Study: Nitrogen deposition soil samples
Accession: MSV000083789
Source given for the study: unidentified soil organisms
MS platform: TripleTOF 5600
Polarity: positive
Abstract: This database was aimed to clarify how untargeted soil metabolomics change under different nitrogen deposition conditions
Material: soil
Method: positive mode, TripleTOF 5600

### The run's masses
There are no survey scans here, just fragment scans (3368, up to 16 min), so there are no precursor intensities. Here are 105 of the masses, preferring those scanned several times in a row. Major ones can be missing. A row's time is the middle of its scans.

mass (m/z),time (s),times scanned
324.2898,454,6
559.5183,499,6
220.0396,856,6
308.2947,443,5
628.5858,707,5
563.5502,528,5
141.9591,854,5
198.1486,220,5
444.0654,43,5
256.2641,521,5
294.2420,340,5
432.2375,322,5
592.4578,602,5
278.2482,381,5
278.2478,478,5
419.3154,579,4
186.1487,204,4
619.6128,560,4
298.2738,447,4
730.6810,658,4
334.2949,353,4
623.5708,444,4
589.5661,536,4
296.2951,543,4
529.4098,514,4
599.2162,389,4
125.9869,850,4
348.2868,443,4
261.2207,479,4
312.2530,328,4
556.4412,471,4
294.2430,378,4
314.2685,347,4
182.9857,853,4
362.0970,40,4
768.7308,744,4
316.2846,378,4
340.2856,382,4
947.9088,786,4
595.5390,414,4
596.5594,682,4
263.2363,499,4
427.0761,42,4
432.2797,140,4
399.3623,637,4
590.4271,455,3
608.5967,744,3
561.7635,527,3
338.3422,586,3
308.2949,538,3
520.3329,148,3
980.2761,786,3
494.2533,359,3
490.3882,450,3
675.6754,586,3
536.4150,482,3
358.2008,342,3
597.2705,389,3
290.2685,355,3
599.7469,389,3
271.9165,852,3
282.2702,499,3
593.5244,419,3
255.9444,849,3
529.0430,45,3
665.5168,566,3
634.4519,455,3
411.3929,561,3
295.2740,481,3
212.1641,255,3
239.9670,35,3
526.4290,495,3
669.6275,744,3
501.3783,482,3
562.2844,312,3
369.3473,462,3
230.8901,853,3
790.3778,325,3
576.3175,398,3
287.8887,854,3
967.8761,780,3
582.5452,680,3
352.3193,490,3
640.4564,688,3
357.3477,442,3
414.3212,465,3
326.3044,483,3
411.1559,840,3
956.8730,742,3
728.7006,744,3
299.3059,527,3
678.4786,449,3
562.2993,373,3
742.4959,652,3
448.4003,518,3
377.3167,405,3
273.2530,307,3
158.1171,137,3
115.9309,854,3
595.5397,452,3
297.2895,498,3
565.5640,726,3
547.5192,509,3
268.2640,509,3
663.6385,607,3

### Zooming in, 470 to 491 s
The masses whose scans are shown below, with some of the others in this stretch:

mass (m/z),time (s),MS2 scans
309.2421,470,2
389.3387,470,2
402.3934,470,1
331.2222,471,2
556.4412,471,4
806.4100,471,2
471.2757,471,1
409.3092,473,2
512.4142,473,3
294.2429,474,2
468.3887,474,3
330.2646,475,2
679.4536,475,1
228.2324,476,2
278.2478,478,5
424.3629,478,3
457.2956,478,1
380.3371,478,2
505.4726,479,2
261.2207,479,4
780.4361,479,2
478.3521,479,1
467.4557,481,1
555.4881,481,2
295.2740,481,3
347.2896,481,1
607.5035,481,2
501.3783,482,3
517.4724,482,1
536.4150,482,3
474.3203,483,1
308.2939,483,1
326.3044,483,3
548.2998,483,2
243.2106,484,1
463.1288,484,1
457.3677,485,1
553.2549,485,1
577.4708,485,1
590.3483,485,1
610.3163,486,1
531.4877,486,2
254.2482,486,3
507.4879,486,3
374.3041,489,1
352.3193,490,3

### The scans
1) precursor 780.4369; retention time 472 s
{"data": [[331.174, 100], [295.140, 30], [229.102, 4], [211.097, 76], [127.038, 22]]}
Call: C37H66NO16+; most likely C37H62O16 as [M+NH4]+. No structure assigned. Likely class: Saccharolipids.
Possible structures for C37H62O16 [M+NH4]+ (probability):
CC(C)CC(=O)OC1C(CO)OC(OC2(CO)OC(CO)C(OC(=O)CC(C)C)C2OC(=O)CC(C)C)C(OC(=O)CC(C)C)C1OC(=O)CC(C)C, p=0.13
CC(C)CC(=O)OCC1OC(CO)(OC2OC(CO)C(OC(=O)CC(C)C)C(O)C2OC(=O)CC(C)C)C(OC(=O)CC(C)C)C1OC(=O)CC(C)C, p=0.04
CC(C)CC(=O)OCC1OC(COC(=O)CC(C)C)(OC2OC(CO)C(OC(=O)CC(C)C)C(OC(=O)CC(C)C)C2OC(=O)CC(C)C)C(O)C1O, p=0.04
something else, p=0.79

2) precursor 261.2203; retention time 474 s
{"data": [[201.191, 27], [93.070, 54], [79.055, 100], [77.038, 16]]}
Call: C18H29O+; most likely C18H28O as [M+H]+. No structure assigned.
Possible structures for C18H28O [M+H]+ (probability):
6-[5]-ladderane-1-hexanol, OCCCCCCC1CC2C1C1C3C4CCC4C3C21, p=0.16
O=CC1CCC2C(CCC3C4CCCC4CCC23)C1, p=0.04
something else, p=0.80

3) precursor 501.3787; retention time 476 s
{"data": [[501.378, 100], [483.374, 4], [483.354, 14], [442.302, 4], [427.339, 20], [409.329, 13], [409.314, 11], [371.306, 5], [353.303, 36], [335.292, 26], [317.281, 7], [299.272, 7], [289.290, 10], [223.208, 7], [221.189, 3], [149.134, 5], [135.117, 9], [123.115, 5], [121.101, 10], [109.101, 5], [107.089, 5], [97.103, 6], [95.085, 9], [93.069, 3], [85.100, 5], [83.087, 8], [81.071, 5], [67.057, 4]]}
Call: Tentative composition C28H53O7+.

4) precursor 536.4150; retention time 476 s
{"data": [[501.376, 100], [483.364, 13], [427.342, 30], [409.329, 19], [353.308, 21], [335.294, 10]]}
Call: C28H58NO8+; most likely C28H54O8 as [M+NH4]+. No structure assigned. Likely class: Glycerolipids.
Possible structures for C28H54O8 [M+NH4]+ (probability):
O=C(CCCCCCCCCCCCCCCCCCCCC(=O)OCC(O)CO)OCC(O)CO (in silico), p=0.15
O=C(CCCCCCCCCCCCCCCCCCCCC(=O)OC(CO)CO)OC(CO)CO (in silico), p=0.05
CC(C)CCCCCCCCCCCCCCCC(CC(=O)OCC(O)CO)C(=O)OCC(O)CO, p=0.05
something else, p=0.75

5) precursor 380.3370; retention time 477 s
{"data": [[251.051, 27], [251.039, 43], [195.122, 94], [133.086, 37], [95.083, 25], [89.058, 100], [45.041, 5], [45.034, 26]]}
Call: Ion formula C20H46NO5+; adduct and structure open. This scan alone may not settle the call.

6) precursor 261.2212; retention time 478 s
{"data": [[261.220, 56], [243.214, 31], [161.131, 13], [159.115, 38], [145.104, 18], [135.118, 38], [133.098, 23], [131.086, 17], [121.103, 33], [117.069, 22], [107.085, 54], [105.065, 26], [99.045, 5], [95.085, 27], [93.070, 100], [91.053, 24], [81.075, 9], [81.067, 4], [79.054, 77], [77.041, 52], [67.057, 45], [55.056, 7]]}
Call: Assigned ions: 135.118 C10H15+, 107.085 C8H11+, 93.070 C7H9+, 79.054 C6H7+. Ion formula C18H29O+; adduct and structure open.

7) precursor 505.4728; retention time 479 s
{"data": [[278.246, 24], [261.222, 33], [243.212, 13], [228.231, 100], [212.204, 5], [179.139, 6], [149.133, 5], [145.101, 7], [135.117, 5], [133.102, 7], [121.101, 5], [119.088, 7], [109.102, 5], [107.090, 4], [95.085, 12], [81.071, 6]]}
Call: Tentative composition C32H61N2O2+.
Possible structures for C32H57NO2 [M+NH4]+ (probability):
CCC=CCC=CCC=CCCCCCCCC(=O)NC(=O)CCCCCCCCCCCCC (in silico), p=0.20
something else, p=0.80

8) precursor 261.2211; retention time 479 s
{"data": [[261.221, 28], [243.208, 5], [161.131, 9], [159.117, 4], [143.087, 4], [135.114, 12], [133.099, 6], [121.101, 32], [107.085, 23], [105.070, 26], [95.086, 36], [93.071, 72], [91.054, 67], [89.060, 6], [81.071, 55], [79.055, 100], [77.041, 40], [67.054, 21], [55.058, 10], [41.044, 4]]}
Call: Ion formula C18H29O+; adduct and structure open.

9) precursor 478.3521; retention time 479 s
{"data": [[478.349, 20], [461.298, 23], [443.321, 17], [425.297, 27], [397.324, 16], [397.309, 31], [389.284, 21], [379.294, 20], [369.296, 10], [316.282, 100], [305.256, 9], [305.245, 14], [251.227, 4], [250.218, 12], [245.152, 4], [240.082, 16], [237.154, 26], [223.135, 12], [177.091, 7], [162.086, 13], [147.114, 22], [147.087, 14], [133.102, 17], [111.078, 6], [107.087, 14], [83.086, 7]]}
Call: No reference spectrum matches. No formula scored well. Fragments with one fitting formula: 133.102 C10H13+, 83.086 C6H11+.

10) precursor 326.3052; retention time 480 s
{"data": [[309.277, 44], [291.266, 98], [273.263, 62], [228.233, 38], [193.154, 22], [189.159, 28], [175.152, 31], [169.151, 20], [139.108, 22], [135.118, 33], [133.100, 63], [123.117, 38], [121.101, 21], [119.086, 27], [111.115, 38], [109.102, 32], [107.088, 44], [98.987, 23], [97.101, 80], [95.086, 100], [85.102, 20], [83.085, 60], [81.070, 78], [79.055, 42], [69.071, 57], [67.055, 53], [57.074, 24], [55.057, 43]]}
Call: Ion formula C20H40NO2+; adduct and structure open.

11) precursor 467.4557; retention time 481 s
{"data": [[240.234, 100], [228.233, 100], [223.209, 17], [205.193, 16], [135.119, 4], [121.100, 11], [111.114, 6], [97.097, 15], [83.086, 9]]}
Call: Fragment formulas: 240.234 C15H30NO+, 228.233 C14H30NO+, 205.193 C10H25N2O2+, 121.100 C9H13+, 83.086 C6H11+. Tentative composition C29H59N2O2+.

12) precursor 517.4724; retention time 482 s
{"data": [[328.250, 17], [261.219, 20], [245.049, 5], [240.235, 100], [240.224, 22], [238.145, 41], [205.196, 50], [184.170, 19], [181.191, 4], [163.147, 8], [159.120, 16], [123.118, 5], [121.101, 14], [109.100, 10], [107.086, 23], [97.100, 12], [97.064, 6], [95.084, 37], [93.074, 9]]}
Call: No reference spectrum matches. No formula scored well. Fragments with one fitting formula: 123.118 C9H15+, 121.101 C9H13+, 107.086 C8H11+, 97.100 C7H13+.

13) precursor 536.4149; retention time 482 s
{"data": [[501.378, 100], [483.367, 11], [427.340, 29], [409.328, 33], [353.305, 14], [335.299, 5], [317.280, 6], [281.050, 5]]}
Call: Peaks explained: 501.378 C28H53O7+, 483.367 C28H51O6+, 427.340 C25H47O5+. C28H58NO8+; most likely C28H54O8 as [M+NH4]+. No structure assigned. Likely class: Glycerolipids.
Possible structures for C28H54O8 [M+NH4]+ (probability):
O=C(CCCCCCCCCCCCCCCCCCCCC(=O)OCC(O)CO)OCC(O)CO (in silico), p=0.15
O=C(CCCCCCCCCCCCCCCCCCCCC(=O)OC(CO)CO)OC(CO)CO (in silico), p=0.05
CC(C)CCCCCCCCCCCCCCCC(CC(=O)OCC(O)CO)C(=O)OCC(O)CO, p=0.05
something else, p=0.75

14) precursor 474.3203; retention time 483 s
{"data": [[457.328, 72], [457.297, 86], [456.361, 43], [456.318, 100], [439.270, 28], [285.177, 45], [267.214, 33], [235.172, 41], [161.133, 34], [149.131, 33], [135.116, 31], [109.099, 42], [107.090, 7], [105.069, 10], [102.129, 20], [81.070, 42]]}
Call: Assigned ions: 457.297 C28H41O5+, 81.070 C6H9+. Tentative composition C28H44NO5+.

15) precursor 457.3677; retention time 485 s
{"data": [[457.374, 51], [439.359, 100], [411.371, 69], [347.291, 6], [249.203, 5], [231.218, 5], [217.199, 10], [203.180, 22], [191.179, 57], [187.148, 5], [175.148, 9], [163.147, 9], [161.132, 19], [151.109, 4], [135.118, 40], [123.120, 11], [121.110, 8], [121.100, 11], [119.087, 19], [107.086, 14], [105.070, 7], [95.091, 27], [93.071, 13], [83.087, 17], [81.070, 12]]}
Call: Tentatively Oleanolic acid, CC1(C)CCC2(C(=O)O)CCC3(C)C(=CCC4C5(C)CCC(O)C(C)(C)C5CCC43C)C2C1 or a related isomer (C30H48O3, [M+H]+). Likely class: Prenol lipids.

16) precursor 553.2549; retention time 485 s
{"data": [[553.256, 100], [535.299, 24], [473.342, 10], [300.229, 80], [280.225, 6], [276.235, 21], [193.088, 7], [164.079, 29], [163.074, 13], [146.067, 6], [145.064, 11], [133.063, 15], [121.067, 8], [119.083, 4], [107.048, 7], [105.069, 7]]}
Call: Tentative composition C33H38NaO6+. Another ion of the same compound would help confirm this.

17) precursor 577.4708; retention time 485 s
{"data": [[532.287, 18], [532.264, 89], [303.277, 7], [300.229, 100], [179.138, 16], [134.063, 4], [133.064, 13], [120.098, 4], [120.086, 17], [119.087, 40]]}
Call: Ion formula C36H62N2NaO2+; adduct and structure open. Another ion of the same compound would help confirm this.

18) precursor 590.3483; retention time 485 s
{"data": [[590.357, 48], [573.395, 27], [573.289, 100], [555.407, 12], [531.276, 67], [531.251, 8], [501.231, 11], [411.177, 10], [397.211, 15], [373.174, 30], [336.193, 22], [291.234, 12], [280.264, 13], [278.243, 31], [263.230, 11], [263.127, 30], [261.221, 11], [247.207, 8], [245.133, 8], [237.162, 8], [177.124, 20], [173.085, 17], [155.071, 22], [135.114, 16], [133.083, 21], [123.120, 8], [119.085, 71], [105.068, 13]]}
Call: Tentative composition C29H52NO11+. The call may need more than this one scan.

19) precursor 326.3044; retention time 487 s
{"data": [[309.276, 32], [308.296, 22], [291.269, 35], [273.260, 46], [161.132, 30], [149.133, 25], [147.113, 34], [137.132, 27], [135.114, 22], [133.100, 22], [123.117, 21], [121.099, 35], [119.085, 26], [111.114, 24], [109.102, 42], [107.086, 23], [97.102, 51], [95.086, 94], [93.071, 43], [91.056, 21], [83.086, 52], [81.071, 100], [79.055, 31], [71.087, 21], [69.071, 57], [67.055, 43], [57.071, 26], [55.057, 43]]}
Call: Ion formula C20H40NO2+; adduct and structure open.

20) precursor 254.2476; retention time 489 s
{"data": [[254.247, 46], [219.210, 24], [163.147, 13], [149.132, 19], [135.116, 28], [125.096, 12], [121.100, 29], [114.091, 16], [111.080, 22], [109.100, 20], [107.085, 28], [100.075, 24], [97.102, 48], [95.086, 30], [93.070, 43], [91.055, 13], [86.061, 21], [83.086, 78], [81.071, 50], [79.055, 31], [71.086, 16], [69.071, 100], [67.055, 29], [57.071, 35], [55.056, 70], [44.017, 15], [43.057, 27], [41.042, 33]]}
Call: Assigned product ions: 97.102 C7H13+, 83.086 C6H11+, 81.071 C6H9+, 69.071 C5H9+. A weak lead: FA 16:1 amide, C16H31NO, [M+H]+.

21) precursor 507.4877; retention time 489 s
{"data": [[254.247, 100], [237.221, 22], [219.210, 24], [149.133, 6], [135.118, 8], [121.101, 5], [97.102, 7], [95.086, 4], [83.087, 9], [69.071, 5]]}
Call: Comes out with scan 20, and the two masses fit one molecule, C16H31NO, as [M+H]+ there and [2M+H]+ here. The ion is then C32H63N2O2+.

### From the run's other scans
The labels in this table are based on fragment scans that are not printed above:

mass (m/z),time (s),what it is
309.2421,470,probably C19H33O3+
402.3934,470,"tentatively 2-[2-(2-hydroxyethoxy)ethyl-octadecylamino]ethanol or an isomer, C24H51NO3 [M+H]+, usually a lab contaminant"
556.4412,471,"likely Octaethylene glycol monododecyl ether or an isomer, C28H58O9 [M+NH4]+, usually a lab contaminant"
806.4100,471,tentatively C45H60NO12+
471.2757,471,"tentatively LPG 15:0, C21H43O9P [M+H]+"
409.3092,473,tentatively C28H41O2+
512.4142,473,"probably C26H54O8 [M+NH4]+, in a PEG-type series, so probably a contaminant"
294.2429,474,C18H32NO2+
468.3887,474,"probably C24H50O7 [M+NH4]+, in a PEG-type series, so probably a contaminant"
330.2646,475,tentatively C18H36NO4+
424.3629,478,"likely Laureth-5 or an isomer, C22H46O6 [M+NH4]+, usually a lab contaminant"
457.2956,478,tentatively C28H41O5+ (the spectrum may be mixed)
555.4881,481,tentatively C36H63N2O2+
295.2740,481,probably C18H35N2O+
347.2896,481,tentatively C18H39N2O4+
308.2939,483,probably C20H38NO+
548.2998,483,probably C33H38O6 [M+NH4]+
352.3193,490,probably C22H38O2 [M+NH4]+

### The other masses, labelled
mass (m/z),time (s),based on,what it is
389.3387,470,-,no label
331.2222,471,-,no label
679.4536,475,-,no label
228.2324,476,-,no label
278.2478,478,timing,probably [M+NH4]+ of the molecule that gives 261.2207 (C18H28O)
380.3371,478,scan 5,"probably C20H46NO5+, in a PEG-type series, so probably a contaminant"
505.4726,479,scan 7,tentatively C32H61N2O2+
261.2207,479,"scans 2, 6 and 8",probably C18H28O [M+H]+
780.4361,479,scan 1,probably C37H62O16 [M+NH4]+
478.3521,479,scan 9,no label
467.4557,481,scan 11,tentatively C29H59N2O2+
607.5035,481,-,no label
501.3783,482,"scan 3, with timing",probably [M+H-H2O]+ of the molecule that gives 536.4150 (C28H54O8)
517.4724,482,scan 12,no label
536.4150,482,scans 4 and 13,probably C28H54O8 [M+NH4]+
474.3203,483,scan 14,tentatively C28H44NO5+
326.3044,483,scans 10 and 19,C20H40NO2+
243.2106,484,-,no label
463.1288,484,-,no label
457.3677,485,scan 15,"tentatively Oleanolic acid or an isomer, C30H48O3 [M+H]+"
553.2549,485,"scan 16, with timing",probably [M+Na]+ of the molecule that gives 548.2998 (C33H38O6)
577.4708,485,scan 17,probably C36H62N2NaO2+
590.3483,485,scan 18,tentatively C29H52NO11+
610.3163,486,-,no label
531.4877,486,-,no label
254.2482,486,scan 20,"tentatively FA 16:1 amide, C16H31NO [M+H]+, usually a lab contaminant"
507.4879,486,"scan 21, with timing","probably [2M+H]+ of the molecule that gives 254.2482 (tentatively FA 16:1 amide), usually a lab contaminant"
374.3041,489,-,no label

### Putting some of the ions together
- At 479 s, 2 masses probably come from one molecule, C18H28O: 261.2207 [M+H]+ and 278.2478 [M+NH4]+.
- At 482 s, 2 masses probably come from one molecule, C28H54O8: 536.4150 [M+NH4]+ and 501.3783 [M+H-H2O]+.
- At 483 s, 2 masses probably come from one molecule, C33H38O6: 548.2998 [M+NH4]+ and 553.2549 [M+Na]+.
- At 486 s, 2 masses probably come from one molecule, tentatively FA 16:1 amide (C16H31NO), usually a lab contaminant: 254.2482 [M+H]+ and 507.4879 [2M+H]+.